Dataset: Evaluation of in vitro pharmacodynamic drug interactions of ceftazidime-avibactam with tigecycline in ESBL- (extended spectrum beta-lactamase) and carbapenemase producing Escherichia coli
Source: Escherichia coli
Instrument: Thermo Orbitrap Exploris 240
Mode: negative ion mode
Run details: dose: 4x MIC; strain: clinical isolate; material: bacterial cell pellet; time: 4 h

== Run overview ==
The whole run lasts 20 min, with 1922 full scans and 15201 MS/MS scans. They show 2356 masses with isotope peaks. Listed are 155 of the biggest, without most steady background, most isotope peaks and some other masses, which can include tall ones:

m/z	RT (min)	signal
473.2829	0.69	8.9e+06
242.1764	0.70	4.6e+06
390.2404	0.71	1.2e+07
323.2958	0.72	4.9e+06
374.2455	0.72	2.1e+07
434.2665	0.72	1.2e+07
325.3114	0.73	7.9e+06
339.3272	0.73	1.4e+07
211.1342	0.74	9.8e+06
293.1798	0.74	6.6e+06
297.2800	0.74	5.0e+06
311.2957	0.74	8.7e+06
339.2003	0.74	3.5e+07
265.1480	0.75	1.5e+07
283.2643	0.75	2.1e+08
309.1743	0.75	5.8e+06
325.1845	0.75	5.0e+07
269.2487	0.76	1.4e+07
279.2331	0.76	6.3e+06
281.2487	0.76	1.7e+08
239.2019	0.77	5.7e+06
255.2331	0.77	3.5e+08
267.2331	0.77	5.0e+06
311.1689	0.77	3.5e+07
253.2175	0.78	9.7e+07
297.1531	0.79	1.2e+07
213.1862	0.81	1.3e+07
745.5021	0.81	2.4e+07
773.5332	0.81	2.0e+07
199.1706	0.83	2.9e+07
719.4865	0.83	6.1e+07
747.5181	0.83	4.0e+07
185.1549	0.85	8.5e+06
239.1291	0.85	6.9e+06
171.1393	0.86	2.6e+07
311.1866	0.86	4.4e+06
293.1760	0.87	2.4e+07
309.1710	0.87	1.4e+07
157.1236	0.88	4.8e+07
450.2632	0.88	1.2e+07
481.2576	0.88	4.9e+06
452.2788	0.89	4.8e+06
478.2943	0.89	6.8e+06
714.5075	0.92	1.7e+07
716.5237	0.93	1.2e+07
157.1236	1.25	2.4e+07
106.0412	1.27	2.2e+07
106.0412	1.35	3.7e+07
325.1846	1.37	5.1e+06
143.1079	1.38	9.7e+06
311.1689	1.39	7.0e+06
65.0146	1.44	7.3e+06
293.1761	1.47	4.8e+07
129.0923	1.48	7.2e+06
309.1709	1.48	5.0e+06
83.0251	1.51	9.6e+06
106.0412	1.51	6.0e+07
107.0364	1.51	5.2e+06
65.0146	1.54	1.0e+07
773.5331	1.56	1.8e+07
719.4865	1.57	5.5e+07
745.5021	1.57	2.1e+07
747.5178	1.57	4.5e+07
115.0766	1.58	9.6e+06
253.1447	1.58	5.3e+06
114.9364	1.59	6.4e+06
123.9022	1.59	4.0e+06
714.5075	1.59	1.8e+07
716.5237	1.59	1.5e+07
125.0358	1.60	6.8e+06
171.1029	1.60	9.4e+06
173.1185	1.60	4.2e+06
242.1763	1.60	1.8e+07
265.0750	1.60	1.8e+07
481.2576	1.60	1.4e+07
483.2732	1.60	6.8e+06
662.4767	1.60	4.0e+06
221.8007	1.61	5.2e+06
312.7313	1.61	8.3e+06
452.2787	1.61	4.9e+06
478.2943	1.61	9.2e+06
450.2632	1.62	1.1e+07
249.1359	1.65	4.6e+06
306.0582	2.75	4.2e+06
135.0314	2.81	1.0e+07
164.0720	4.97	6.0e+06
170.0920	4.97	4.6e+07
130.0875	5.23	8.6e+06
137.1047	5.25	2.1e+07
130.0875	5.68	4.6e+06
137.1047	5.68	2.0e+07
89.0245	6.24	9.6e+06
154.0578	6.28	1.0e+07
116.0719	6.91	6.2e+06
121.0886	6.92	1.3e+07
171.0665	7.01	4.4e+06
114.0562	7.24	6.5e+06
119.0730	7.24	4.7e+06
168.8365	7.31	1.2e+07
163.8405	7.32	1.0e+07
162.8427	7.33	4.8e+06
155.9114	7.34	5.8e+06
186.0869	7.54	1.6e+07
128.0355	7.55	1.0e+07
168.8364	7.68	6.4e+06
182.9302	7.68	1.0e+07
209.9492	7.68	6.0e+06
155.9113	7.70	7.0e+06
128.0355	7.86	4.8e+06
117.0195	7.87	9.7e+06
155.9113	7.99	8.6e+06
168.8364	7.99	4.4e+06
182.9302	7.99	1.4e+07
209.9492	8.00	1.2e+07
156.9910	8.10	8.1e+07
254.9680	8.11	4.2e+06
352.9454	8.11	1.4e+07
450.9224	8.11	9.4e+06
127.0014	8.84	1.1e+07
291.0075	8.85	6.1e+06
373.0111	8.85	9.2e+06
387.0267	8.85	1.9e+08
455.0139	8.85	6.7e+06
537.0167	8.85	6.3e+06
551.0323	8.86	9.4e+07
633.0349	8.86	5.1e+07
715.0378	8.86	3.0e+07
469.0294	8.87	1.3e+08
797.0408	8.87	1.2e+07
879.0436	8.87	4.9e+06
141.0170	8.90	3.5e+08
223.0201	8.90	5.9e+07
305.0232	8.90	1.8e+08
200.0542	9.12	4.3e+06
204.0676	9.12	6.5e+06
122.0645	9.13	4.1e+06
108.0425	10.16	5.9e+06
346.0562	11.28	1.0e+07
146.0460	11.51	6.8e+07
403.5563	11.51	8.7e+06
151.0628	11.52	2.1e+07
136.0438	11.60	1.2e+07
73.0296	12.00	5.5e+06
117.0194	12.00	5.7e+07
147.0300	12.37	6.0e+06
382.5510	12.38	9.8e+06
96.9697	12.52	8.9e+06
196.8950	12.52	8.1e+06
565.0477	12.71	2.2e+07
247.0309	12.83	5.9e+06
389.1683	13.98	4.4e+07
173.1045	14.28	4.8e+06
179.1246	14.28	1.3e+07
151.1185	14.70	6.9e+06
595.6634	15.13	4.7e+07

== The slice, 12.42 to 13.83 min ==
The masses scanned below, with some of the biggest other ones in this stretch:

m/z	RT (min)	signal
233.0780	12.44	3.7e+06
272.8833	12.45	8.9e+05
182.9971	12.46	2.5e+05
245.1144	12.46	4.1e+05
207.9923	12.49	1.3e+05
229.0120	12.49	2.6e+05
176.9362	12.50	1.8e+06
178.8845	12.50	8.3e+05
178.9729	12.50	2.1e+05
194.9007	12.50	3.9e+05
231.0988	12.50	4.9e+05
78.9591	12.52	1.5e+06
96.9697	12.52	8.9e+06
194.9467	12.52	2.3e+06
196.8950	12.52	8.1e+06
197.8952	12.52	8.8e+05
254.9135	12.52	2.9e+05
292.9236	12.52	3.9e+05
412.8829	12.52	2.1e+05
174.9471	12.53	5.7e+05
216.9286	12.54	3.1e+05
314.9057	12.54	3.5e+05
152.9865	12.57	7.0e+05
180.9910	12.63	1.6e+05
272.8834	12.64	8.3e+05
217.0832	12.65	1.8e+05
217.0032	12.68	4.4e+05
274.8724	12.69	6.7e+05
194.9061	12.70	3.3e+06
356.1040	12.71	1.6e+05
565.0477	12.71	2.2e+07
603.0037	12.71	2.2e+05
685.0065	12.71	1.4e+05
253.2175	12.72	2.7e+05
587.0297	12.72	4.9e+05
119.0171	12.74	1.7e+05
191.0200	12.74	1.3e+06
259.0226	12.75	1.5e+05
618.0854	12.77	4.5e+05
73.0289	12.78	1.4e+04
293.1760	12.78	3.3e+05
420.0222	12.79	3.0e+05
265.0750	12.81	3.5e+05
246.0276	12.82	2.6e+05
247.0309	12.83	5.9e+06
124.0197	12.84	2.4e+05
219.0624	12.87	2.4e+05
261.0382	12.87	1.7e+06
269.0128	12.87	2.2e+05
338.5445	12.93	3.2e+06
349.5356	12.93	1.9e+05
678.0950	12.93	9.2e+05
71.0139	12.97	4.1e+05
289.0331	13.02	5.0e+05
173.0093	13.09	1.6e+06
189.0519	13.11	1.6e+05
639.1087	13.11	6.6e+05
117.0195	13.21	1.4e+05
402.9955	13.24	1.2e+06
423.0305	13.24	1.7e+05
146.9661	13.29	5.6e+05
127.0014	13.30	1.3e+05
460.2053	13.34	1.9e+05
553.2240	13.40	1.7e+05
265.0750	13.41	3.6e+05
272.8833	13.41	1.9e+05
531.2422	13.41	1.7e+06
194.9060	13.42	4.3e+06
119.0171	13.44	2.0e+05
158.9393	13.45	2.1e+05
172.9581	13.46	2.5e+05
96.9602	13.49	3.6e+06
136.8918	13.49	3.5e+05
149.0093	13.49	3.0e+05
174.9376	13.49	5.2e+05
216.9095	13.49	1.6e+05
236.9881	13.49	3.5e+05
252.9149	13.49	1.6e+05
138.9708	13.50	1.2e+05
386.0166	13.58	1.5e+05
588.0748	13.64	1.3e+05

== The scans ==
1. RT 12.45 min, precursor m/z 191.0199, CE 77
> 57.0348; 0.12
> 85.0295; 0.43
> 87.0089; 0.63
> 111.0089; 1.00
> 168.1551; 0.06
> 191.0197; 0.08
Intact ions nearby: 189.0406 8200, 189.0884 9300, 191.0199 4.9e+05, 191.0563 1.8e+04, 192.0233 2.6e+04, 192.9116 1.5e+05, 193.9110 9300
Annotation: Peaks explained: 111.0089 C5H3O3-, 87.0089 C3H3O3-, 85.0295 C4H5O2-, 57.0348 C3H5O-. Tentatively Citric acid, O=C(O)CC(O)(CC(=O)O)C(=O)O (C6H8O7, [M-H]-). Likely class: Carboxylic acids and derivatives.
Candidates for C6H8O7 [M-H]-, with the chance of each:
  Citric acid, O=C(O)CC(O)(CC(=O)O)C(=O)O (51%)
  not listed (49%)

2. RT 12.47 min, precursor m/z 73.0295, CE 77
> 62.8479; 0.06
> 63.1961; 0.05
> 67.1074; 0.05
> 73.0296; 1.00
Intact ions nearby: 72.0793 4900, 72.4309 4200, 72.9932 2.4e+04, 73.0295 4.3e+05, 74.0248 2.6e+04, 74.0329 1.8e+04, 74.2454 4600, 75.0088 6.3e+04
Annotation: Ion formula C3H5O2-; adduct and structure open. A better scan would help confirm this.

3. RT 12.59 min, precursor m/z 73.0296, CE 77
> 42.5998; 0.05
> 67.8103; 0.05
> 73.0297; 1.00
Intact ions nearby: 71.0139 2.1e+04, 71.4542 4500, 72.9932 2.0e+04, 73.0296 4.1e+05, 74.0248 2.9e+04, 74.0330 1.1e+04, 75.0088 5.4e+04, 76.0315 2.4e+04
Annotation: Ion formula C3H5O2-; adduct and structure open. A better scan would help confirm this.

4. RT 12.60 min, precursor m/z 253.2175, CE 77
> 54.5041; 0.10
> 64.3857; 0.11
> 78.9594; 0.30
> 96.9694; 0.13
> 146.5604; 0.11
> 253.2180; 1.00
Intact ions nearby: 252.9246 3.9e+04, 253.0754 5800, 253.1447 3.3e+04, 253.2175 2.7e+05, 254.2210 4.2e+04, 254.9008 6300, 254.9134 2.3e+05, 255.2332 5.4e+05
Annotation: Ion formula C16H29O2-; adduct and structure open. A better scan would help confirm this.

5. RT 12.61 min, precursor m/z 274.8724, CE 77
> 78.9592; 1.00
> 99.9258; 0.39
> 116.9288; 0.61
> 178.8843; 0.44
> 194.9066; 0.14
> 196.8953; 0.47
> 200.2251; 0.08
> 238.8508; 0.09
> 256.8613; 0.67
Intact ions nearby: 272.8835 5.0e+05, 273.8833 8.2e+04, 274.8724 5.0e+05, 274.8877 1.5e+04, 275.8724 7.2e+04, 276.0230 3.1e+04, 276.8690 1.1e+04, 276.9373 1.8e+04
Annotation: Likely inorganic or metal-containing ion.

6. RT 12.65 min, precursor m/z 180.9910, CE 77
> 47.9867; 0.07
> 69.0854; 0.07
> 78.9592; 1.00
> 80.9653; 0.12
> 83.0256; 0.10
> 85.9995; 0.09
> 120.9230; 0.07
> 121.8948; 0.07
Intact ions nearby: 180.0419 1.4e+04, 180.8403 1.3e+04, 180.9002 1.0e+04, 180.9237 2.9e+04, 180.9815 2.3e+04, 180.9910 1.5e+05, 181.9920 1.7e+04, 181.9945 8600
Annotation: C4H6O6P-; most likely C4H7O6P as [M-H]-. No structure assigned.

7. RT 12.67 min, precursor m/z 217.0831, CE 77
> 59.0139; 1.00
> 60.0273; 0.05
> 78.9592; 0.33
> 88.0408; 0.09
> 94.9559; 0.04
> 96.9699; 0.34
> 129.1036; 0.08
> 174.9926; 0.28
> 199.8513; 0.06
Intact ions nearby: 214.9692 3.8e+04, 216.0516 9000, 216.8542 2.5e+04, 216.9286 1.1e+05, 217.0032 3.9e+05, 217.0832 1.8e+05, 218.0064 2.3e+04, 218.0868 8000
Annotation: Fragment formulas: 129.1036 C6H13N2O-, 88.0408 C3H6NO2-, 59.0139 C2H3O2-. C8H13N2O5-; most likely C8H14N2O5 as [M-H]-. No structure assigned. Likely class: Carboxylic acids and derivatives.
Candidates for C8H14N2O5 [M-H]-, with the chance of each:
  Alanine glutamate, CC(N)C(=O)NC(CCC(=O)O)C(=O)O (22%)
  CC(=O)OCC(NC(=O)C(C)N)C(=O)O (in silico) (13%)
  not listed (65%)

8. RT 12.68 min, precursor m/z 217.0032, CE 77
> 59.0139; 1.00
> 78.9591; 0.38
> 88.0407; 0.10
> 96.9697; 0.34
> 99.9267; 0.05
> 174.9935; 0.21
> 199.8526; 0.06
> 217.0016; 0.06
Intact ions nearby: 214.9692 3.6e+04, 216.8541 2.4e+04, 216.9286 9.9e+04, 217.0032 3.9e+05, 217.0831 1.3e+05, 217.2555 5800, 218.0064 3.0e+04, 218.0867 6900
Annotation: Likely inorganic or metal-containing ion. A better scan would help confirm this.

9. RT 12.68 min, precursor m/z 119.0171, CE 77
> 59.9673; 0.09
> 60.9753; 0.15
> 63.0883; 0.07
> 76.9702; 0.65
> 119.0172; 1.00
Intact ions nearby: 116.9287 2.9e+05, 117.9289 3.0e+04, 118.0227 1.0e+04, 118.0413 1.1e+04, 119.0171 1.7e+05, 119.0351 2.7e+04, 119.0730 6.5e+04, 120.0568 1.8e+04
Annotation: Losses from the precursor: C3H6 to 76.9702. Fragments: 76.9702 CHO2S-, 60.9753 CHOS-. Tentative composition C4H7O2S-. Likely class: Sulfonyls.

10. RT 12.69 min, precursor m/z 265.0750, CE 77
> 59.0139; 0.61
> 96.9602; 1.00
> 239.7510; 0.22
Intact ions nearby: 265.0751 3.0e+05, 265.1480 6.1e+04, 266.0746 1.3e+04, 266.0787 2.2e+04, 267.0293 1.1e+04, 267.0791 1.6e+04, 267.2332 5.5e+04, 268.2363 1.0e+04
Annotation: Ion formula C10H17O6S-; adduct and structure open. A better scan would help confirm this.

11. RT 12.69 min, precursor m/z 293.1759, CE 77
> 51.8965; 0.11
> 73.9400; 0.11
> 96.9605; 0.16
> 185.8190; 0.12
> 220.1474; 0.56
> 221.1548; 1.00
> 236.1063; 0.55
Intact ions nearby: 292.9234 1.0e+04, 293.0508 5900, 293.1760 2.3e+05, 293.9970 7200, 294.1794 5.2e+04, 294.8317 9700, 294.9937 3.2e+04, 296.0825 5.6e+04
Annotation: Ranked ion formulas (unconfirmed): C17H25O4- 0.86.

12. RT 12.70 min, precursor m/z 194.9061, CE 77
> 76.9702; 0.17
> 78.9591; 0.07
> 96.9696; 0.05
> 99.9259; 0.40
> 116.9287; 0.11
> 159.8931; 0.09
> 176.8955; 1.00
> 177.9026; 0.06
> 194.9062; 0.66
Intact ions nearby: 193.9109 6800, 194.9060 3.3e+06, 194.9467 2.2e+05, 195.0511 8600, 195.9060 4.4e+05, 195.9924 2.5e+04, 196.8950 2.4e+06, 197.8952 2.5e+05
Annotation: Likely inorganic or metal-containing ion.

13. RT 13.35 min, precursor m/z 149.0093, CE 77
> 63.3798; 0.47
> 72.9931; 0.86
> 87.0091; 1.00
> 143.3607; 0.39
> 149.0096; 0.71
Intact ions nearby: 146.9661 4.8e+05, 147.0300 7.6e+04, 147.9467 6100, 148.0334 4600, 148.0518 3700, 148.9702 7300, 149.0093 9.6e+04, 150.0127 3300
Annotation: Fragments: 87.0091 C3H3O3-, 72.9931 C2HO3-. Ion formula C4H5O6-; adduct and structure open. Likely class: Organooxygen compounds.

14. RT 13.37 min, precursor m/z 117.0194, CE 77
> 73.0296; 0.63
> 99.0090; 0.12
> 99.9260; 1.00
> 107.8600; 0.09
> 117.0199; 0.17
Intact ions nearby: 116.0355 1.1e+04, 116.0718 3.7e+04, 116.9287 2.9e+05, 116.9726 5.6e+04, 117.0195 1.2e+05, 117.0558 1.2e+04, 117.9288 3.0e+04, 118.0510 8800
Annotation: Losses from the precursor: CO2 to 73.0296. Peaks explained: 99.0090 C4H3O3-, 73.0296 C3H5O2-. Ion formula C4H5O4-; adduct and structure open. The spectrum may be mixed.

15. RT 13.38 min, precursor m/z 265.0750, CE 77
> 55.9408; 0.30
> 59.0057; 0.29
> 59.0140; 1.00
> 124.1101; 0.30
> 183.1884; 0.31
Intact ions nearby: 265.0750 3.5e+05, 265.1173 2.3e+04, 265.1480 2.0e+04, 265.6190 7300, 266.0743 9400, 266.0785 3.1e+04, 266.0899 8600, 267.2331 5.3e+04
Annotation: Ion formula C10H17O6S-; adduct and structure open. A better scan would help confirm this.

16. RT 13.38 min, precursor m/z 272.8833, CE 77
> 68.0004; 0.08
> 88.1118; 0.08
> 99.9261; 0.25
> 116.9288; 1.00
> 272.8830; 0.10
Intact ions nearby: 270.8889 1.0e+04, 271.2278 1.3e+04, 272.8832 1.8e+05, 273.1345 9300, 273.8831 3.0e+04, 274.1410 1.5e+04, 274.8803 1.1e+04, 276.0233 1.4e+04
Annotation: Likely inorganic or metal-containing ion.

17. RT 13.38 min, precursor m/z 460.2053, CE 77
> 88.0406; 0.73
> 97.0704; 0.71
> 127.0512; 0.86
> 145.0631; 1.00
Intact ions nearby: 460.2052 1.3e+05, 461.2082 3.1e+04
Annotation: Ion formula C18H30N5O9-; adduct and structure open. A better scan would help confirm this.

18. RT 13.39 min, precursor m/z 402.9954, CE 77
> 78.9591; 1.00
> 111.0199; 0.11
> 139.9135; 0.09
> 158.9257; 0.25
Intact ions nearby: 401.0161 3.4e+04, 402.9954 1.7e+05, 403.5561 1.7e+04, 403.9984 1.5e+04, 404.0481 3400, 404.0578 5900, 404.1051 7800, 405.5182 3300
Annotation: [M-H]- of C9H14N2O12P2, probably Uridine 5'-diphosphate, O=c1ccn(C2OC(COP(=O)(O)OP(=O)(O)O)C(O)C2O)c(=O)[nH]1. Likely class: Pyrimidine nucleotides.
Candidates for C9H14N2O12P2 [M-H]-, with the chance of each:
  Uridine 5'-diphosphate, O=c1ccn(C2OC(COP(=O)(O)OP(=O)(O)O)C(O)C2O)c(=O)[nH]1 (72%)
  not listed (28%)

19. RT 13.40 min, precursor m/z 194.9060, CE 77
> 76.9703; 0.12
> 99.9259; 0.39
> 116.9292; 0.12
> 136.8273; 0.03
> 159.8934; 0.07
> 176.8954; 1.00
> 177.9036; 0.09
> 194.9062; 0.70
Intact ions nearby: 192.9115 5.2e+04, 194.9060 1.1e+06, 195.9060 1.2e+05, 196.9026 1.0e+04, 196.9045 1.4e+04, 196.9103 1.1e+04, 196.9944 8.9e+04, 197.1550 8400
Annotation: Likely inorganic or metal-containing ion.

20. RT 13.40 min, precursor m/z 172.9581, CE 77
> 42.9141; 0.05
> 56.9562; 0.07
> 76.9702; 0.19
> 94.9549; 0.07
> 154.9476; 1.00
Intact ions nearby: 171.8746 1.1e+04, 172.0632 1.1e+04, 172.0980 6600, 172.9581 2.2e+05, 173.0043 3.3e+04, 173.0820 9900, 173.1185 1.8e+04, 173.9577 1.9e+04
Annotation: Likely inorganic or metal-containing ion.

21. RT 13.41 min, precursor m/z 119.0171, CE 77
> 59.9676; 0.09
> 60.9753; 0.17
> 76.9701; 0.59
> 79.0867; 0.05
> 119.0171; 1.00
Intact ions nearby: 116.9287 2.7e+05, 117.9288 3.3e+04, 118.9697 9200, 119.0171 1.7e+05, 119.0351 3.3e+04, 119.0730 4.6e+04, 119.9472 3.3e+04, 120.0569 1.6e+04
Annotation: Losses from the precursor: C3H6 to 76.9701. Fragments: 76.9701 CHO2S-, 60.9753 CHOS-. Tentative composition C4H7O2S-. Likely class: Sulfonyls.

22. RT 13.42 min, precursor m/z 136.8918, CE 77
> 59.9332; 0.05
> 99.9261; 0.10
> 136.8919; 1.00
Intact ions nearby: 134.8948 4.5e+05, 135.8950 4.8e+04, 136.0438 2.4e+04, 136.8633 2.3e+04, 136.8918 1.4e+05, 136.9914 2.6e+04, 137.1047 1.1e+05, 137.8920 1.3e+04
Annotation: Likely inorganic or metal-containing ion. A better scan would help confirm this. The spectrum may be mixed.

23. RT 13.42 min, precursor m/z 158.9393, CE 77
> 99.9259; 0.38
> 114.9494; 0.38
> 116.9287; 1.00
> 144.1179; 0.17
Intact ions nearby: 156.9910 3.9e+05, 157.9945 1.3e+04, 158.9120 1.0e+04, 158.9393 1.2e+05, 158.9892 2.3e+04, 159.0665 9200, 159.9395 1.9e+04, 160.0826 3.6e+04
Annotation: Likely metal adduct ion.

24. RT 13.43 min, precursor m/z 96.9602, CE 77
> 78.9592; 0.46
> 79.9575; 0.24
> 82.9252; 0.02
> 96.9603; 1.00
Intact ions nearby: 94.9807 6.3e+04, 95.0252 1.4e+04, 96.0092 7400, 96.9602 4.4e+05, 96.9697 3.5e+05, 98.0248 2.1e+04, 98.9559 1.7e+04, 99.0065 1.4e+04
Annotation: Tentative composition HO4S-. Possibly formed in the source.

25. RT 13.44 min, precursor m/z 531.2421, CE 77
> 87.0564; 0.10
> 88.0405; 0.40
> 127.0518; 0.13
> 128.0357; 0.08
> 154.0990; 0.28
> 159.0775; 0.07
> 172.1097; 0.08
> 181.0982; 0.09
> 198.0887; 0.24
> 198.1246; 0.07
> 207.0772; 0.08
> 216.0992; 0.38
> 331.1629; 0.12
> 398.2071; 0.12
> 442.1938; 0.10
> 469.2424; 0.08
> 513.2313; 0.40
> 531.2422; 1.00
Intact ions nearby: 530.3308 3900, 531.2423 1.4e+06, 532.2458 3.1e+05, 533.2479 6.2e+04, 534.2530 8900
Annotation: Losses from the precursor: H2O to 513.2313. [M-H]- of C21H36N6O10; a weak lead is CC(N)C(=O)NC(CCC(=O)NC(CCCC(N)C(=O)O)C(=O)NC(C)C(=O)NC(C)C(=O)O)C(=O)O or something close to it. Likely class: Carboxylic acids and derivatives.
Candidates for C21H36N6O10 [M-H]-, with the chance of each:
  CC(N)C(=O)NC(CCC(=O)NC(CCCC(N)C(=O)O)C(=O)NC(C)C(=O)NC(C)C(=O)O)C(=O)O (26%)
  not listed (74%)

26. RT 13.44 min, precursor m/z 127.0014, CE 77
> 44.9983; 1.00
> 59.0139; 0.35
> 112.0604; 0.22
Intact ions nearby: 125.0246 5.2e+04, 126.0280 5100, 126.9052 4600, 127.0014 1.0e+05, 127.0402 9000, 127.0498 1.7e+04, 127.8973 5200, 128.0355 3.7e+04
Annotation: Reads as salt cluster ion (C3H4O4Na-). A better scan would help confirm this.

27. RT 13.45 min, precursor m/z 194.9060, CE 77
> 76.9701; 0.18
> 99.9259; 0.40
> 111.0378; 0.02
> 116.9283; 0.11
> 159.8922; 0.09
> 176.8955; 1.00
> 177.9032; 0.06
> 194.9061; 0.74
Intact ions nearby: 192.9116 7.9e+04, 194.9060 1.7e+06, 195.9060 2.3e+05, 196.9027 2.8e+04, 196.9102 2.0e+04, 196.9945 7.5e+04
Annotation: Likely inorganic or metal-containing ion.

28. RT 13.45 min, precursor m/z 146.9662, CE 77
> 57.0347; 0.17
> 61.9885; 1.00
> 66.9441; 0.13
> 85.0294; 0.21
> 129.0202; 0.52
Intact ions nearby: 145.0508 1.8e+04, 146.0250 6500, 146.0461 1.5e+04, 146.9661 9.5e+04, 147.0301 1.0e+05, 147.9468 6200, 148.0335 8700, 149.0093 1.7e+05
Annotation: No confident match or formula. The spectrum may be mixed.

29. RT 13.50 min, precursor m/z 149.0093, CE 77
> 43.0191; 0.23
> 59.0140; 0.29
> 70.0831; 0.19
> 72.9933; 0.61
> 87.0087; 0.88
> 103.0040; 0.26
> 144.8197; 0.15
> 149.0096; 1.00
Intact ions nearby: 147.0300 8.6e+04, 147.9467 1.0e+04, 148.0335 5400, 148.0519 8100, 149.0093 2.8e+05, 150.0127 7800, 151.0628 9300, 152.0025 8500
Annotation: Fragment formulas: 87.0087 C3H3O3-, 72.9933 C2HO3-. Level 2: Tartaric acid | C4H6O6 | [M-H]- | O=C(O)C(O)C(O)C(=O)O Stereochemistry is not determined. Class: Organooxygen compounds.

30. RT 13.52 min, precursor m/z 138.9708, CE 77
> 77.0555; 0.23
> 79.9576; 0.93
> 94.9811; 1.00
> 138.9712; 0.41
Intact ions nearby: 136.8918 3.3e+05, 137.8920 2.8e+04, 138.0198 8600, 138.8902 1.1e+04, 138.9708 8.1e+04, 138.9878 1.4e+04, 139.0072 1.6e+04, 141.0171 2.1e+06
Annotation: C2H3O5S-; most likely C2H4O5S as [M-H]-. No structure assigned. Likely class: Organic sulfonic acids and derivatives.
Candidates for C2H4O5S [M-H]-, with the chance of each:
  Sulfoacetic acid, O=C(O)CS(=O)(=O)O (49%)
  carboxy methanesulfonate, CS(=O)(=O)OC(=O)O (10%)
  not listed (41%)

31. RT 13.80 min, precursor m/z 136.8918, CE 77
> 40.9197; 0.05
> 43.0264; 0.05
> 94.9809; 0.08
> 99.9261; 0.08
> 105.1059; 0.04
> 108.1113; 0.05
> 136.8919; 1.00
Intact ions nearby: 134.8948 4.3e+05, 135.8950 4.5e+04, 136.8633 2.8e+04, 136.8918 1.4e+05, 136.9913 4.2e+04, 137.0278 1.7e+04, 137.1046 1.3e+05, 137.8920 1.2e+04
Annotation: Likely inorganic or metal-containing ion. A better scan would help confirm this. The spectrum may be mixed.

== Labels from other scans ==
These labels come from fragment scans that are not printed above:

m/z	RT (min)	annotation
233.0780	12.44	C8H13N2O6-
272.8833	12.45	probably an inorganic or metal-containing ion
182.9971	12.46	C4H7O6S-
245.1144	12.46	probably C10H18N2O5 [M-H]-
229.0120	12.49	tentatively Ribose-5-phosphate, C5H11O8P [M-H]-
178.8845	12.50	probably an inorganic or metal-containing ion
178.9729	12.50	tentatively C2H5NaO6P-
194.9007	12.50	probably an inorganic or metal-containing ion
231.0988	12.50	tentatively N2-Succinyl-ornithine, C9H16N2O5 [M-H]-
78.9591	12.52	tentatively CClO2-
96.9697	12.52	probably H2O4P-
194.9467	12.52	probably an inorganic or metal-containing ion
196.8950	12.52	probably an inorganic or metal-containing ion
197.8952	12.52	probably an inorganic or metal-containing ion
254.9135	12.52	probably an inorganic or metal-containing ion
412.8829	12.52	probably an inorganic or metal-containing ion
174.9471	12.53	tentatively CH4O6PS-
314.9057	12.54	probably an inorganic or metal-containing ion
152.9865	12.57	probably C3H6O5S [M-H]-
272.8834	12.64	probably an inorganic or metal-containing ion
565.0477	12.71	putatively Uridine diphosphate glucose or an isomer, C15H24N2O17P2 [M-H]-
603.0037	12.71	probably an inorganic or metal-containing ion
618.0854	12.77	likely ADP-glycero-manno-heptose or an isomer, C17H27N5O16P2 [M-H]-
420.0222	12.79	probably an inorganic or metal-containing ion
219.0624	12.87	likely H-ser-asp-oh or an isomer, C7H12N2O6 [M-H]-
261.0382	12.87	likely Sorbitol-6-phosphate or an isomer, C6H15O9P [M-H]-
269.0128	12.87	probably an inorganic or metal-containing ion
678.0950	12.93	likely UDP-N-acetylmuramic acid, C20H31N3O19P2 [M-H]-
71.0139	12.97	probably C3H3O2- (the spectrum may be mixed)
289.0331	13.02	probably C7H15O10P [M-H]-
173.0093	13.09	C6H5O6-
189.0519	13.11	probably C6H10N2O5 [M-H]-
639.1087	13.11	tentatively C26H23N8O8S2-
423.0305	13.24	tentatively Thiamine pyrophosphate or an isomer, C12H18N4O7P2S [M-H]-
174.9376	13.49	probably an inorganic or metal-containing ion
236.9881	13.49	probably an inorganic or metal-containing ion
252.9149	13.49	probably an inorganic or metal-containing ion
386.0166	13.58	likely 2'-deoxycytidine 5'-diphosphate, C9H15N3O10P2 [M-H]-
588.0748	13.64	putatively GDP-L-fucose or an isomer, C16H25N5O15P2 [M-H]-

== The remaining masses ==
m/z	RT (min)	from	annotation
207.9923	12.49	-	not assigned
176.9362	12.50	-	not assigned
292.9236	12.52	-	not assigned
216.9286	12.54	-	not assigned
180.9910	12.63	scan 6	probably C4H7O6P [M-H]-
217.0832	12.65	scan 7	probably C8H14N2O5 [M-H]-
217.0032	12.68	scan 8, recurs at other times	probably an inorganic or metal-containing ion (perhaps background, or a peak's tail)
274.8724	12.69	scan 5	probably an inorganic or metal-containing ion
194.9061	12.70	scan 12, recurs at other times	probably an inorganic or metal-containing ion (perhaps background, or a peak's tail)
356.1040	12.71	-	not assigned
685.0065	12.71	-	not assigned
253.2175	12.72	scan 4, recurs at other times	probably C16H29O2- (perhaps background, or a peak's tail)
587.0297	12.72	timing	probably [M+Na-2H]- of the molecule that gives 565.0477 (putatively Uridine diphosphate glucose or an isomer)
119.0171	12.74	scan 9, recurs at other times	tentatively C4H7O2S- (perhaps background, or a peak's tail)
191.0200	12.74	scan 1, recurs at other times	tentatively Citric acid, C6H8O7 [M-H]- (perhaps background, or a peak's tail)
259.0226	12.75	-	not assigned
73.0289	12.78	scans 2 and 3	probably C3H5O2-
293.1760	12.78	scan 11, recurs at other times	not assigned (perhaps background, or a peak's tail)
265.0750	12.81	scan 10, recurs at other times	probably C10H17O6S- (perhaps background, or a peak's tail)
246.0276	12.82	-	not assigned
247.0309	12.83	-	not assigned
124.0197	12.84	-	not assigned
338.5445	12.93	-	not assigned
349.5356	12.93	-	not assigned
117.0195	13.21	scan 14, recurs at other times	probably C4H5O4- (the spectrum may be mixed) (perhaps background, or a peak's tail)
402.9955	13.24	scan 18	likely Uridine 5'-diphosphate, C9H14N2O12P2 [M-H]-
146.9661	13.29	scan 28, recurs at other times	not assigned (perhaps background, or a peak's tail)
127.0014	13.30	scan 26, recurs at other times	probably a salt cluster ion (perhaps background, or a peak's tail)
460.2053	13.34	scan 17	probably C18H30N5O9-
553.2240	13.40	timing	probably [M+Na-2H]- of the molecule that gives 531.2422 (C21H36N6O10)
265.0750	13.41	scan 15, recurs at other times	probably C10H17O6S- (perhaps background, or a peak's tail)
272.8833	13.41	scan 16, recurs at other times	probably an inorganic or metal-containing ion (perhaps background, or a peak's tail)
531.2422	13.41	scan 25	tentatively CC(N)C(=O)NC(CCC(=O)NC(CCCC(N)C(=O)O)C(=O)NC(C)C(=O)NC(C)C(=O)O)C(=O)O or an isomer, C21H36N6O10 [M-H]-
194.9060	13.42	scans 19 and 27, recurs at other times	probably an inorganic or metal-containing ion (perhaps background, or a peak's tail)
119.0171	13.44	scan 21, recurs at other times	tentatively C4H7O2S- (perhaps background, or a peak's tail)
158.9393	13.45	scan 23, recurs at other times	probably a metal adduct ion (perhaps background, or a peak's tail)
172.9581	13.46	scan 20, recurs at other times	probably an inorganic or metal-containing ion (perhaps background, or a peak's tail)
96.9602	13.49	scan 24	tentatively HO4S-
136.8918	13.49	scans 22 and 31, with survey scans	probably an isotope peak of 134.8948
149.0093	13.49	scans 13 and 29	putatively Tartaric acid, C4H6O6 [M-H]-
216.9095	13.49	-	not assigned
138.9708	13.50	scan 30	probably C2H4O5S [M-H]-

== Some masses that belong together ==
- At 12.71 min, 2 masses probably come from one molecule, putatively Uridine diphosphate glucose or an isomer (C15H24N2O17P2): 565.0477 [M-H]- and 587.0297 [M+Na-2H]-.
- At 13.41 min, 2 masses probably come from one molecule, tentatively CC(N)C(=O)NC(CCC(=O)NC(CCCC(N)C(=O)O)C(=O)NC(C)C(=O)NC(C)C(=O)O)C(=O)O or an isomer (C21H36N6O10): 531.2422 [M-H]- and 553.2240 [M+Na-2H]-.